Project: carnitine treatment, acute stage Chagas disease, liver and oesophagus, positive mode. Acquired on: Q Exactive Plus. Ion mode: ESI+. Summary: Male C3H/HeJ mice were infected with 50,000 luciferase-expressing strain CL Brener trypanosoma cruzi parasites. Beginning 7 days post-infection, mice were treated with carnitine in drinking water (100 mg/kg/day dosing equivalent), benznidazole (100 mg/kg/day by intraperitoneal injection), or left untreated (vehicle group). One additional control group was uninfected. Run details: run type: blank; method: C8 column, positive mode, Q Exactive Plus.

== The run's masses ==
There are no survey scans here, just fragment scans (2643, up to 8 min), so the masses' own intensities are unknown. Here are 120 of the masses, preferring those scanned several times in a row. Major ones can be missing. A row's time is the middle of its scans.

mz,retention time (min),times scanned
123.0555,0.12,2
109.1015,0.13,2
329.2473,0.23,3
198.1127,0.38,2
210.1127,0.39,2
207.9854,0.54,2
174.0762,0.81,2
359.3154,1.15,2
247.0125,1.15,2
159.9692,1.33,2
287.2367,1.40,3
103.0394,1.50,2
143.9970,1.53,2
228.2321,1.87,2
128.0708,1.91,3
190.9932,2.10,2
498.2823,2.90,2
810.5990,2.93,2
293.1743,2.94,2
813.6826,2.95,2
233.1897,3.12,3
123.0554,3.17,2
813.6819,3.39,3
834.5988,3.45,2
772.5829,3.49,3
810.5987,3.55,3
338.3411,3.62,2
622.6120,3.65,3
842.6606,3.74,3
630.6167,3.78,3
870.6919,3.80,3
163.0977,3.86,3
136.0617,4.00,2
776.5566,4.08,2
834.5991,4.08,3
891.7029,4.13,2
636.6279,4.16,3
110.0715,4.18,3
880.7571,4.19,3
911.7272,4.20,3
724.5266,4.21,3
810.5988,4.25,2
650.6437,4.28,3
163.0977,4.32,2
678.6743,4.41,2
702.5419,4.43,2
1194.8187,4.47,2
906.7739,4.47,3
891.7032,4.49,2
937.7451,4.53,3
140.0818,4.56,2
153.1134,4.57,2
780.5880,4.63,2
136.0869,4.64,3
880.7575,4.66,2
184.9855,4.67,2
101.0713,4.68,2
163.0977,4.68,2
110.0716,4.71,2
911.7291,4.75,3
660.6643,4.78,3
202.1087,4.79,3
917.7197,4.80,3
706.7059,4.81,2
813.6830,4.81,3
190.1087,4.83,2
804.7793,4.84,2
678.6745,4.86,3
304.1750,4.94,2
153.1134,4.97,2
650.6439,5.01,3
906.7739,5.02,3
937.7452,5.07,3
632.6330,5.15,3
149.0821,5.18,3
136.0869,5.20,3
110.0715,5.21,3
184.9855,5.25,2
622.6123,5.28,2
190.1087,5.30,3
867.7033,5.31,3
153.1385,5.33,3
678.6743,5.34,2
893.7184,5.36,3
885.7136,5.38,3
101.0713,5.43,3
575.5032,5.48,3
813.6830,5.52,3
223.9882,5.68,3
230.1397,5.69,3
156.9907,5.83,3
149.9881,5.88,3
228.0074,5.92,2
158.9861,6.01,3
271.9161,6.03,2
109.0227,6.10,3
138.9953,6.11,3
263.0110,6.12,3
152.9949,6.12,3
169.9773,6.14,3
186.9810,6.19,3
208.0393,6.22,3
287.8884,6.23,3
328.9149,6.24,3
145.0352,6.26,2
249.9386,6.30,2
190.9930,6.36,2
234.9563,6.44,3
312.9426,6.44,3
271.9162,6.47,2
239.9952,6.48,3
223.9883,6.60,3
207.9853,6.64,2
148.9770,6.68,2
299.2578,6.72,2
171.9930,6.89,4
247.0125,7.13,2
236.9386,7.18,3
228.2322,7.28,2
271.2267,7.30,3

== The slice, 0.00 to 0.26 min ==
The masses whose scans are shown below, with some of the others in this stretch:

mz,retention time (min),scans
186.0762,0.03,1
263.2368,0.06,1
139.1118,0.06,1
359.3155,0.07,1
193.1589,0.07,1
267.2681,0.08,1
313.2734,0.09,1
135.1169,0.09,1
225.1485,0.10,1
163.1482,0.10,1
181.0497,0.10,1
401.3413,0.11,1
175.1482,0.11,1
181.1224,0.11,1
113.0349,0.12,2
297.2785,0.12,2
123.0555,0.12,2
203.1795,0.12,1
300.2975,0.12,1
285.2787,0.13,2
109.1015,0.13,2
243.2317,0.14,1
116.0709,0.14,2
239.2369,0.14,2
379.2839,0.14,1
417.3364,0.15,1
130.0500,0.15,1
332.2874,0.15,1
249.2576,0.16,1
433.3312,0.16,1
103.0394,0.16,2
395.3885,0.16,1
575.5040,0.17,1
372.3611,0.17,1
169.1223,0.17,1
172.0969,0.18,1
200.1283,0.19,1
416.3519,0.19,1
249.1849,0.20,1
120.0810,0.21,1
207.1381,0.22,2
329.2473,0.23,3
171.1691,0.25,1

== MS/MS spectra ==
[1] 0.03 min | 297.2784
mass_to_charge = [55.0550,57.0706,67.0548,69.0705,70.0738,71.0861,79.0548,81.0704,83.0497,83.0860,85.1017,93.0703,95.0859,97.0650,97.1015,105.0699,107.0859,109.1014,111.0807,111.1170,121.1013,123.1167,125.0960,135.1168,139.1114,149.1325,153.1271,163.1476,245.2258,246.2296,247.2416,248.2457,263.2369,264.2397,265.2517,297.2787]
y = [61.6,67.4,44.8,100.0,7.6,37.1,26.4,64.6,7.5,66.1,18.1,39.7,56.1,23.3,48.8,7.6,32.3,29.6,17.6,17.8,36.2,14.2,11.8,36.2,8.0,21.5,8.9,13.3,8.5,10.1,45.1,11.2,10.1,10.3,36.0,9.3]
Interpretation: Tentatively the lipid FA 18:1 methyl ester (C19H36O2, [M+H]+).
Peak formulas, by exact mass: 55.0550: C4H7+; 57.0706: C4H9+; 67.0548: C5H7+; 69.0705: C5H9+; 71.0861: C5H11+; 79.0548: C6H7+; 81.0704: C6H9+; 83.0497: C5H7O+; 83.0860: C6H11+; 85.1017: C6H13+; 93.0703: C7H9+; 95.0859: C7H11+; 97.0650: C6H9O+; 97.1015: C7H13+; 105.0699: C8H9+; 107.0859: C8H11+; 109.1014: C8H13+; 111.0807: C7H11O+; 111.1170: C8H15+; 121.1013: C9H13+; 123.1167: C9H15+; 125.0960: C8H13O+; 135.1168: C10H15+; 139.1114: C9H15O+; 149.1325: C11H17+; 153.1271: C10H17O+; 163.1476: C12H19+; 245.2258: C18H29+; 247.2416: C18H31+; 263.2369: C18H31O+; 297.2787: C19H37O2+ precursor

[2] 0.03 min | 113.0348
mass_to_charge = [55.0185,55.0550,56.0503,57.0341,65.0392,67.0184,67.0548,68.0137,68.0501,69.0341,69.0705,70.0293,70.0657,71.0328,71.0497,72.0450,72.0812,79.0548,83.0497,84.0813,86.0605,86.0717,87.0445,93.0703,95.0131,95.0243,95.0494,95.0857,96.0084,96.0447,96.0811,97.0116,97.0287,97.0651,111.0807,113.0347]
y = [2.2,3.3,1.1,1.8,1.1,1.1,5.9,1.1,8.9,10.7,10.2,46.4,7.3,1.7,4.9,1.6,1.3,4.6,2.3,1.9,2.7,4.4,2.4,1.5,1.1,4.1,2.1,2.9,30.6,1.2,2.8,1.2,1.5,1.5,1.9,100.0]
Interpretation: Likely Uracil, O=c1cc[nH]c(=O)[nH]1 (C4H4N2O2, [M+H]+). Class: Diazines.
Candidates for C4H4N2O2 [M+H]+, with the chance of each: Uracil, O=c1cc[nH]c(=O)[nH]1 0.71; not listed 0.29
Peak formulas, by exact mass: 55.0185: C3H3O+ (CH2N2O lost); 70.0293: C3H4NO+ (HNCO lost); 95.0243: C4H3N2O+ (H2O lost); 96.0084: C4H2NO2+ (NH3 lost); 113.0347: C4H5N2O2+ precursor

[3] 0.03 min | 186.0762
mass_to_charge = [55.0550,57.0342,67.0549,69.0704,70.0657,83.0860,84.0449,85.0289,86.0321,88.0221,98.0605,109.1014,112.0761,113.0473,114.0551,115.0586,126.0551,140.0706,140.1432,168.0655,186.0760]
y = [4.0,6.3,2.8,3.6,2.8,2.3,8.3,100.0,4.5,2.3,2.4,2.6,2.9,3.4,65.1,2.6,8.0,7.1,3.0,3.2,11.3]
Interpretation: Composition C8H12NO4+; not identified further.
Peak formulas, by exact mass: 55.0550: C4H7+; 57.0342: C3H5O+; 84.0449: C4H6NO+; 85.0289: C4H5O2+; 114.0551: C5H8NO2+ (C3H4O2 lost); 126.0551: C6H8NO2+ (C2H4O2 lost); 140.0706: C7H10NO2+ (CH2O2 lost); 186.0760: C8H12NO4+ precursor

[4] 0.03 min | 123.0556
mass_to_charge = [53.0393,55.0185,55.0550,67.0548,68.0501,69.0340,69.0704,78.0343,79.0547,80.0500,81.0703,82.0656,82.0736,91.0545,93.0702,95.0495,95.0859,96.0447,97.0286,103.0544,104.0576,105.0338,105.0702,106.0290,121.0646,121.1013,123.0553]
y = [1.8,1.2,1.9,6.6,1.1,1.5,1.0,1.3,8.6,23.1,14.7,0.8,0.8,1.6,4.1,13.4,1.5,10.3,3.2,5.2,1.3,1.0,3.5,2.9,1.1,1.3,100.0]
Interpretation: Likely Nicotinamide, NC(=O)c1cccnc1 (C6H6N2O, [M+H]+).

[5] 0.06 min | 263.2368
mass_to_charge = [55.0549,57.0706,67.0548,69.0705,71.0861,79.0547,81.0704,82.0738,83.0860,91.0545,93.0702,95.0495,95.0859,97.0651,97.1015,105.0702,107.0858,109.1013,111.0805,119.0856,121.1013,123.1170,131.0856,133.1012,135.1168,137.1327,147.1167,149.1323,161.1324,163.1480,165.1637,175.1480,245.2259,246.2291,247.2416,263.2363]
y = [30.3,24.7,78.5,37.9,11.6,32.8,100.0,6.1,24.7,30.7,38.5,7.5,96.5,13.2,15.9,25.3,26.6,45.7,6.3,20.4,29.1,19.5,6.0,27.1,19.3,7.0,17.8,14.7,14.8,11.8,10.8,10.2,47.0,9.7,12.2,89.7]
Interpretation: Composition C18H31O+; not identified further. Class: Fatty Acyls.
Peak formulas, by exact mass: 55.0549: C4H7+; 57.0706: C4H9+; 67.0548: C5H7+; 69.0705: C5H9+; 71.0861: C5H11+; 79.0547: C6H7+; 81.0704: C6H9+; 83.0860: C6H11+; 91.0545: C7H7+; 93.0702: C7H9+; 95.0495: C6H7O+; 95.0859: C7H11+; 97.0651: C6H9O+; 97.1015: C7H13+; 105.0702: C8H9+; 107.0858: C8H11+; 109.1013: C8H13+; 111.0805: C7H11O+; 119.0856: C9H11+; 121.1013: C9H13+; 123.1170: C9H15+; 131.0856: C10H11+; 133.1012: C10H13+; 135.1168: C10H15+; 137.1327: C10H17+; 147.1167: C11H15+; 149.1323: C11H17+; 161.1324: C12H17+; 163.1480: C12H19+; 165.1637: C12H21+ (C6H10O lost); 175.1480: C13H19+ (C5H12O lost); 245.2259: C18H29+ (H2O lost); 263.2363: C18H31O+ precursor

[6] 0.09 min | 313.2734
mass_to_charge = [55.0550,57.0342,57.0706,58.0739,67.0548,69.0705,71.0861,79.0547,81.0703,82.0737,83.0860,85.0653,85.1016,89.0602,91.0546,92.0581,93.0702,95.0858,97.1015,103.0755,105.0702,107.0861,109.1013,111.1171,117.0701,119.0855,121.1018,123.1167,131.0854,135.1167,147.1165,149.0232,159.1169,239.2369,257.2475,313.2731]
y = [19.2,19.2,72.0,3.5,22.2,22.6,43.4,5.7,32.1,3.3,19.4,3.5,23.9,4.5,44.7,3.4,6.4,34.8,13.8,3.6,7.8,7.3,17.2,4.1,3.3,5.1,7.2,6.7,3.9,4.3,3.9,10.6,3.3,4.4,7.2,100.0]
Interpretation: Composition C19H37O3+; not identified further. Class: Glycerolipids.
Peak formulas, by exact mass: 55.0550: C4H7+; 57.0342: C3H5O+; 57.0706: C4H9+; 67.0548: C5H7+; 69.0705: C5H9+; 71.0861: C5H11+; 79.0547: C6H7+; 81.0703: C6H9+; 83.0860: C6H11+; 85.0653: C5H9O+; 85.1016: C6H13+; 91.0546: C7H7+; 93.0702: C7H9+; 95.0858: C7H11+; 97.1015: C7H13+; 103.0755: C5H11O2+; 105.0702: C8H9+; 107.0861: C8H11+; 109.1013: C8H13+; 111.1171: C8H15+; 117.0701: C9H9+; 119.0855: C9H11+; 121.1018: C9H13+; 123.1167: C9H15+; 131.0854: C10H11+; 135.1167: C10H15+; 147.1165: C11H15+; 159.1169: C12H15+; 239.2369: C16H31O+ (C3H6O2 lost); 257.2475: C16H33O2+ (C3H4O lost); 313.2731: C19H37O3+ precursor

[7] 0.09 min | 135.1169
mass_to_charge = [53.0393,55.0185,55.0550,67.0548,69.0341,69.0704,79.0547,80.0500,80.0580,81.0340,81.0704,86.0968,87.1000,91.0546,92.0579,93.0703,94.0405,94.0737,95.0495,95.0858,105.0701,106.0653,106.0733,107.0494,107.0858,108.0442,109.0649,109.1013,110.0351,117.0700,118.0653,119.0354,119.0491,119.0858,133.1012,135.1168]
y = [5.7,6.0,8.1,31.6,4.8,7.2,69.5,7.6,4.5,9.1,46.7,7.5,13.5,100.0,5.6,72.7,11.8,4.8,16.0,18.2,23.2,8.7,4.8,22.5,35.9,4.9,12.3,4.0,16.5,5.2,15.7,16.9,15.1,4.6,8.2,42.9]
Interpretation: Composition C10H15+; not identified further.
Peak formulas, by exact mass: 53.0393: C4H5+ (C6H10 lost); 55.0550: C4H7+ (C6H8 lost); 67.0548: C5H7+ (C5H8 lost); 69.0704: C5H9+ (C5H6 lost); 79.0547: C6H7+ (C4H8 lost); 81.0704: C6H9+ (C4H6 lost); 91.0546: C7H7+ (C3H8 lost); 93.0703: C7H9+ (C3H6 lost); 95.0858: C7H11+ (C3H4 lost); 105.0701: C8H9+ (C2H6 lost); 107.0858: C8H11+ (C2H4 lost); 119.0858: C9H11+ (CH4 lost); 135.1168: C10H15+ precursor

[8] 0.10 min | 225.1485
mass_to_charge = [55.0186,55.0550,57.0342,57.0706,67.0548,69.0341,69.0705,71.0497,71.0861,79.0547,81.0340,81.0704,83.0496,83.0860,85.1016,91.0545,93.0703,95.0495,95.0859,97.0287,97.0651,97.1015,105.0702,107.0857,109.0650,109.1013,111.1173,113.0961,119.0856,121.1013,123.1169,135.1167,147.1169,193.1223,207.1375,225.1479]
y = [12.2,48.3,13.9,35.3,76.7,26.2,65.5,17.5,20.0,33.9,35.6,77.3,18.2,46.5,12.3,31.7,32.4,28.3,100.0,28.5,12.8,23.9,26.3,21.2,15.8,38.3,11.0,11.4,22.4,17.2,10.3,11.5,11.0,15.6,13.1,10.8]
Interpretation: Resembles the [M+H-H2O]+ spectrum of FA 18:3;O2 (m/z 293.2111); the precursor differs by -C5H8. Ion formula C13H21O3+. Treat the relationship as a lead only.
Peak formulas, by exact mass: 55.0186: C3H3O+; 55.0550: C4H7+; 57.0342: C3H5O+; 67.0548: C5H7+; 69.0341: C4H5O+; 69.0705: C5H9+; 71.0497: C4H7O+; 79.0547: C6H7+; 81.0340: C5H5O+; 81.0704: C6H9+; 83.0496: C5H7O+; 83.0860: C6H11+; 91.0545: C7H7+; 93.0703: C7H9+; 95.0495: C6H7O+; 95.0859: C7H11+; 97.0651: C6H9O+; 97.1015: C7H13+; 105.0702: C8H9+; 107.0857: C8H11+; 109.0650: C7H9O+; 109.1013: C8H13+; 119.0856: C9H11+; 121.1013: C9H13+; 123.1169: C9H15+; 135.1167: C10H15+ (C3H6O3 lost); 147.1169: C11H15+ (C2H6O3 lost); 207.1375: C13H19O2+ (H2O lost); 225.1479: C13H21O3+ precursor

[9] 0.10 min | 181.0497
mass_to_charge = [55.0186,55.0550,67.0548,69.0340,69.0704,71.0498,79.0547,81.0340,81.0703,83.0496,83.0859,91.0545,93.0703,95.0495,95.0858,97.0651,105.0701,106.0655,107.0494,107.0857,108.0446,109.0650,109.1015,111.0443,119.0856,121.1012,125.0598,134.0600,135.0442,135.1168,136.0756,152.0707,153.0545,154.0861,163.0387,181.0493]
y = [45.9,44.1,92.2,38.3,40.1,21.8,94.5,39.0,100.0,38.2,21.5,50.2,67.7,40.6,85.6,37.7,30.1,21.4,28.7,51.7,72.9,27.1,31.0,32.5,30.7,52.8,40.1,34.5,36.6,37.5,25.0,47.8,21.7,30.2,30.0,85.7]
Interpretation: Level 4: C9H9O4+.
Peak formulas, by exact mass: 55.0186: C3H3O+; 67.0548: C5H7+; 69.0340: C4H5O+; 79.0547: C6H7+; 81.0340: C5H5O+; 81.0703: C6H9+ (C3O4 lost); 83.0496: C5H7O+ (C4H2O3 lost); 91.0545: C7H7+ (C2H2O4 lost); 93.0703: C7H9+ (C2O4 lost); 95.0495: C6H7O+ (C3H2O3 lost); 97.0651: C6H9O+ (C3O3 lost); 107.0494: C7H7O+ (C2H2O3 lost); 109.0650: C7H9O+ (C2O3 lost); 111.0443: C6H7O2+ (C3H2O2 lost); 125.0598: C7H9O2+ (C2O2 lost); 135.0442: C8H7O2+ (CH2O2 lost); 153.0545: C8H9O3+ (CO lost); 163.0387: C9H7O3+ (H2O lost); 181.0493: C9H9O4+ precursor

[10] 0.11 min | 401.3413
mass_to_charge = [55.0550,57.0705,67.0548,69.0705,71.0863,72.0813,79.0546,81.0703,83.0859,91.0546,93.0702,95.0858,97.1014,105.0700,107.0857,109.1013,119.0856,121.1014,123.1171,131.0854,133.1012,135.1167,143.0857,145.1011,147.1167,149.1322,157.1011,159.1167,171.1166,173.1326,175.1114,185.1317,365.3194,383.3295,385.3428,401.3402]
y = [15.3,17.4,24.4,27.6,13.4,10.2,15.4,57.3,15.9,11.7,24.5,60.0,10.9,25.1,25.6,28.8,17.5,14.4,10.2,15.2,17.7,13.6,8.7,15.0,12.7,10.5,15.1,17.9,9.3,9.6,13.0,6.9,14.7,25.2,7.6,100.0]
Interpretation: Likely formula C27H44O2 ([M+H]+, ion C27H45O2+). Class: Steroids and steroid derivatives.
Peak formulas, by exact mass: 55.0550: C4H7+; 57.0705: C4H9+; 67.0548: C5H7+; 69.0705: C5H9+; 71.0863: C5H11+; 79.0546: C6H7+; 81.0703: C6H9+; 83.0859: C6H11+; 91.0546: C7H7+; 93.0702: C7H9+; 95.0858: C7H11+; 97.1014: C7H13+; 105.0700: C8H9+; 107.0857: C8H11+; 109.1013: C8H13+; 119.0856: C9H11+; 121.1014: C9H13+; 123.1171: C9H15+; 131.0854: C10H11+; 133.1012: C10H13+; 135.1167: C10H15+; 143.0857: C11H11+; 145.1011: C11H13+; 147.1167: C11H15+; 149.1322: C11H17+; 157.1011: C12H13+; 159.1167: C12H15+; 171.1166: C13H15+; 173.1326: C13H17+; 175.1114: C12H15O+; 401.3402: C27H45O2+ precursor

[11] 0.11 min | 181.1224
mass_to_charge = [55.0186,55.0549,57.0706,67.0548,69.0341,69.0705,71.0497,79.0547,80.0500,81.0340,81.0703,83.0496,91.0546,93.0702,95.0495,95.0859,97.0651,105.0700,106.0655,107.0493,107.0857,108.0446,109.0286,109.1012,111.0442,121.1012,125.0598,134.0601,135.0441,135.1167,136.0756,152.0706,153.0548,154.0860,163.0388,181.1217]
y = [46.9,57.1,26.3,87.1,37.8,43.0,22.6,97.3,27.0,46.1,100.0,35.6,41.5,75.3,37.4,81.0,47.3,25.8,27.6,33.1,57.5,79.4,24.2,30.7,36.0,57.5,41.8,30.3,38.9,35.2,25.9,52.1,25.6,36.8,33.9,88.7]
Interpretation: Composition C11H17O2+; not identified further.
Peak formulas, by exact mass: 55.0186: C3H3O+; 55.0549: C4H7+; 57.0706: C4H9+; 67.0548: C5H7+; 69.0341: C4H5O+; 69.0705: C5H9+; 71.0497: C4H7O+; 79.0547: C6H7+; 81.0340: C5H5O+; 81.0703: C6H9+; 83.0496: C5H7O+ (C6H10O lost); 91.0546: C7H7+ (C4H10O2 lost); 93.0702: C7H9+ (C4H8O2 lost); 95.0495: C6H7O+ (C5H10O lost); 95.0859: C7H11+ (C4H6O2 lost); 97.0651: C6H9O+ (C5H8O lost); 105.0700: C8H9+ (C3H8O2 lost); 107.0493: C7H7O+ (C4H10O lost); 107.0857: C8H11+ (C3H6O2 lost); 109.0286: C6H5O2+ (C5H12 lost); 109.1012: C8H13+ (C3H4O2 lost); 111.0442: C6H7O2+ (C5H10 lost); 121.1012: C9H13+ (C2H4O2 lost); 125.0598: C7H9O2+ (C4H8 lost); 135.1167: C10H15+ (CH2O2 lost); 181.1217: C11H17O2+ precursor

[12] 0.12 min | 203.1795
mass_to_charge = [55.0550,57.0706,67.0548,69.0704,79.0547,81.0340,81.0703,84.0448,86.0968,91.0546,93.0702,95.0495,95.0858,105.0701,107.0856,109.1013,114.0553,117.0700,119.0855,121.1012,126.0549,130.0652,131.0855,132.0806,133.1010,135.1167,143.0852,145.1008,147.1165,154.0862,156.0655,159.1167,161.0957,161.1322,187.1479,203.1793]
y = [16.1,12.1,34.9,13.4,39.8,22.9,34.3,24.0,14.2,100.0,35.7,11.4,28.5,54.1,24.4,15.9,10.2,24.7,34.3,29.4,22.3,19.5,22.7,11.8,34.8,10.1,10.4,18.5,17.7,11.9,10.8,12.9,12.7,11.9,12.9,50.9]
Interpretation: Precursor ion composition C15H23+; no structure assigned.
Peak formulas, by exact mass: 55.0550: C4H7+; 57.0706: C4H9+; 67.0548: C5H7+; 69.0704: C5H9+; 79.0547: C6H7+; 81.0703: C6H9+; 91.0546: C7H7+; 93.0702: C7H9+; 95.0858: C7H11+; 105.0701: C8H9+ (C7H14 lost); 107.0856: C8H11+ (C7H12 lost); 109.1013: C8H13+ (C7H10 lost); 117.0700: C9H9+ (C6H14 lost); 119.0855: C9H11+ (C6H12 lost); 121.1012: C9H13+ (C6H10 lost); 131.0855: C10H11+ (C5H12 lost); 133.1010: C10H13+ (C5H10 lost); 135.1167: C10H15+ (C5H8 lost); 145.1008: C11H13+ (C4H10 lost); 147.1165: C11H15+ (C4H8 lost); 159.1167: C12H15+ (C3H8 lost); 161.1322: C12H17+ (C3H6 lost); 187.1479: C14H19+ (CH4 lost); 203.1793: C15H23+ precursor

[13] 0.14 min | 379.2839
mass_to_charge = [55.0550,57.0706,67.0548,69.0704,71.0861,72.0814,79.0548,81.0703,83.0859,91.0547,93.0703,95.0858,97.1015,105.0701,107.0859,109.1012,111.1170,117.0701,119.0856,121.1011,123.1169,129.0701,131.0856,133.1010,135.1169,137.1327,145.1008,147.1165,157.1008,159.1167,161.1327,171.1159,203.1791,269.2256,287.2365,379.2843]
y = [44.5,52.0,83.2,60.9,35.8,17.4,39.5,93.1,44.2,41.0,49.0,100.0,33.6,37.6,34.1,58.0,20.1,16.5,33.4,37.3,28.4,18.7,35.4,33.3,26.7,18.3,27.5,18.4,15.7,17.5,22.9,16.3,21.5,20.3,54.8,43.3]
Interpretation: Composition C23H39O4+; not identified further.
Peak formulas, by exact mass: 55.0550: C4H7+; 57.0706: C4H9+; 67.0548: C5H7+; 69.0704: C5H9+; 71.0861: C5H11+; 79.0548: C6H7+; 81.0703: C6H9+; 83.0859: C6H11+; 91.0547: C7H7+; 93.0703: C7H9+; 95.0858: C7H11+; 97.1015: C7H13+; 105.0701: C8H9+; 107.0859: C8H11+; 109.1012: C8H13+; 111.1170: C8H15+; 117.0701: C9H9+; 119.0856: C9H11+; 121.1011: C9H13+; 123.1169: C9H15+; 129.0701: C10H9+; 131.0856: C10H11+; 133.1010: C10H13+; 135.1169: C10H15+; 137.1327: C10H17+; 145.1008: C11H13+; 147.1165: C11H15+; 157.1008: C12H13+; 159.1167: C12H15+; 161.1327: C12H17+; 203.1791: C15H23+; 287.2365: C20H31O+ (C3H8O3 lost); 379.2843: C23H39O4+ precursor

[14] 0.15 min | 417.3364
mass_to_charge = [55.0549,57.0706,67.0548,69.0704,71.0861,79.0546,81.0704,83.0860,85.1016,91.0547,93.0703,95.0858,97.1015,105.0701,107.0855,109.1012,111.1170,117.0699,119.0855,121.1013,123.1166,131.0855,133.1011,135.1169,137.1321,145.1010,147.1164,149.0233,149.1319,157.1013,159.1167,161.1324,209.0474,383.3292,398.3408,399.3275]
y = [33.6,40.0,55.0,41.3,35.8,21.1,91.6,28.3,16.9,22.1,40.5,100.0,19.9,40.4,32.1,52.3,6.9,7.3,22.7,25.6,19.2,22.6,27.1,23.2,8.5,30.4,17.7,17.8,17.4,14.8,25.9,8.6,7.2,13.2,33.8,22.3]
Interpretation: Composition C27H45O3+; not identified further.
Peak formulas, by exact mass: 55.0549: C4H7+; 57.0706: C4H9+; 67.0548: C5H7+; 69.0704: C5H9+; 71.0861: C5H11+; 79.0546: C6H7+; 81.0704: C6H9+; 83.0860: C6H11+; 85.1016: C6H13+; 91.0547: C7H7+; 93.0703: C7H9+; 95.0858: C7H11+; 97.1015: C7H13+; 105.0701: C8H9+; 107.0855: C8H11+; 109.1012: C8H13+; 111.1170: C8H15+; 117.0699: C9H9+; 119.0855: C9H11+; 121.1013: C9H13+; 123.1166: C9H15+; 131.0855: C10H11+; 133.1011: C10H13+; 135.1169: C10H15+; 137.1321: C10H17+; 145.1010: C11H13+; 147.1164: C11H15+; 149.0233: C8H5O3+; 149.1319: C11H17+; 157.1013: C12H13+; 159.1167: C12H15+; 161.1324: C12H17+; 399.3275: C27H43O2+ (H2O lost)

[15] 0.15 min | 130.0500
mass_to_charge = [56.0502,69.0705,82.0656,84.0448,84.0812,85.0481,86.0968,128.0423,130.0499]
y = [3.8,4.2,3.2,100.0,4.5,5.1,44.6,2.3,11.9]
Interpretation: Likely Pyroglutamic acid, O=C1CCC(C(=O)O)N1 or a close isomer (C5H7NO3, [M+H]+). Class: Carboxylic acids and derivatives.
Candidates for C5H7NO3 [M+H]+, with the chance of each: Pyroglutamic acid, O=C1CCC(C(=O)O)N1 0.39; 4-hydroxy-2,3-dihydro-1H-pyrrole-2-carboxylic acid, O=C(O)C1CC(O)=CN1 0.03; not listed 0.58
Peak formulas, by exact mass: 84.0448: C4H6NO+ (CH2O2 lost); 130.0499: C5H8NO3+ precursor

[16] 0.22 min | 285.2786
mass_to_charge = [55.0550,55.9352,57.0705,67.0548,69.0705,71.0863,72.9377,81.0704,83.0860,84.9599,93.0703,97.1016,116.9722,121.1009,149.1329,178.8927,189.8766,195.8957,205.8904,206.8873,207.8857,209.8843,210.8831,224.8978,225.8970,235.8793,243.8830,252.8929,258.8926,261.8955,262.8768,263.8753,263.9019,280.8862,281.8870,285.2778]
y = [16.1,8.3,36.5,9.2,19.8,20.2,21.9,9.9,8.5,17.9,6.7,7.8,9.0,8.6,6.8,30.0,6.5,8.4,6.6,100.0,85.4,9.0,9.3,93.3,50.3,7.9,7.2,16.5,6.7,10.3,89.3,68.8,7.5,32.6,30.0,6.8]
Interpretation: Tentative composition C18H37O2+. Some main peaks are unassigned, so the spectrum may be mixed.

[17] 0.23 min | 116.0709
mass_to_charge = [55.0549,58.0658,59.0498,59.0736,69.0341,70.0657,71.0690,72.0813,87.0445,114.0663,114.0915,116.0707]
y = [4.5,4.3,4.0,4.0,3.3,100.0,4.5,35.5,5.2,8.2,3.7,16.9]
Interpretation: Tentatively Proline, O=C(O)C1CCCN1 (C5H9NO2, [M+H]+). Class: Carboxylic acids and derivatives.
Candidates for C5H9NO2 [M+H]+, with the chance of each: Proline, O=C(O)C1CCCN1 0.68; 2-imino-3-methylbutanoic acid, CC(C)C(=N)C(=O)O 0.04; 2-(prop-1-enylamino)acetic acid, CC=CNCC(=O)O 0.03; not listed 0.25
Peak formulas, by exact mass: 55.0549: C4H7+ (CH3NO2 lost); 58.0658: C3H8N+ (C2H2O2 lost); 70.0657: C4H8N+ (CH2O2 lost); 72.0813: C4H10N+ (CO2 lost); 87.0445: C4H7O2+ (CH3N lost); 116.0707: C5H10NO2+ precursor

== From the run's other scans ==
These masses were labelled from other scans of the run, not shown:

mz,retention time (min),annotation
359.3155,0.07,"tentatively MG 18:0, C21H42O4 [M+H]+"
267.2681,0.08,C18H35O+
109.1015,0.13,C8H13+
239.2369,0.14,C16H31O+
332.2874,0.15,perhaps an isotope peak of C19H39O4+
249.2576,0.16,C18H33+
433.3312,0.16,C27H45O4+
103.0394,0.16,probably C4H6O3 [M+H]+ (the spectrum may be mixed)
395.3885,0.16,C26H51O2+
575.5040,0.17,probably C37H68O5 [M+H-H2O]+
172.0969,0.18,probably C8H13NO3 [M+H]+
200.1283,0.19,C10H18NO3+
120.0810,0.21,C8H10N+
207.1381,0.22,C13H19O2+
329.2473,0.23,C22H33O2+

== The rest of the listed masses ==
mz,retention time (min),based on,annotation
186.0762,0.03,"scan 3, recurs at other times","C8H12NO4+ (perhaps background, or a peak's tail)"
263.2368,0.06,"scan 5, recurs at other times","C18H31O+ (perhaps background, or a peak's tail)"
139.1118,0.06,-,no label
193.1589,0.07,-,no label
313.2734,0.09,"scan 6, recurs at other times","C19H37O3+ (perhaps background, or a peak's tail)"
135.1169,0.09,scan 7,C10H15+
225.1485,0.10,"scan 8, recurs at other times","C13H21O3+ (perhaps background, or a peak's tail)"
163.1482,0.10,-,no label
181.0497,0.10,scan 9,C9H9O4+
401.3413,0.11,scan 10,probably C27H44O2 [M+H]+
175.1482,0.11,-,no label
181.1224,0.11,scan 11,C11H17O2+
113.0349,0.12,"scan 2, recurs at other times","likely Uracil, C4H4N2O2 [M+H]+ (perhaps background, or a peak's tail)"
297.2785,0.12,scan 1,"tentatively FA 18:1 methyl ester, C19H36O2 [M+H]+"
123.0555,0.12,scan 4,"likely Nicotinamide, C6H6N2O [M+H]+"
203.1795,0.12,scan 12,C15H23+
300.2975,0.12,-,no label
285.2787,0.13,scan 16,tentatively C18H37O2+ (the spectrum may be mixed)
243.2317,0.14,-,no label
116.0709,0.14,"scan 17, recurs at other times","tentatively Proline, C5H9NO2 [M+H]+ (perhaps background, or a peak's tail)"
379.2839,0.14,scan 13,C23H39O4+
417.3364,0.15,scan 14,C27H45O3+
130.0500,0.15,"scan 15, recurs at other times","likely Pyroglutamic acid or an isomer, C5H7NO3 [M+H]+ (perhaps background, or a peak's tail)"
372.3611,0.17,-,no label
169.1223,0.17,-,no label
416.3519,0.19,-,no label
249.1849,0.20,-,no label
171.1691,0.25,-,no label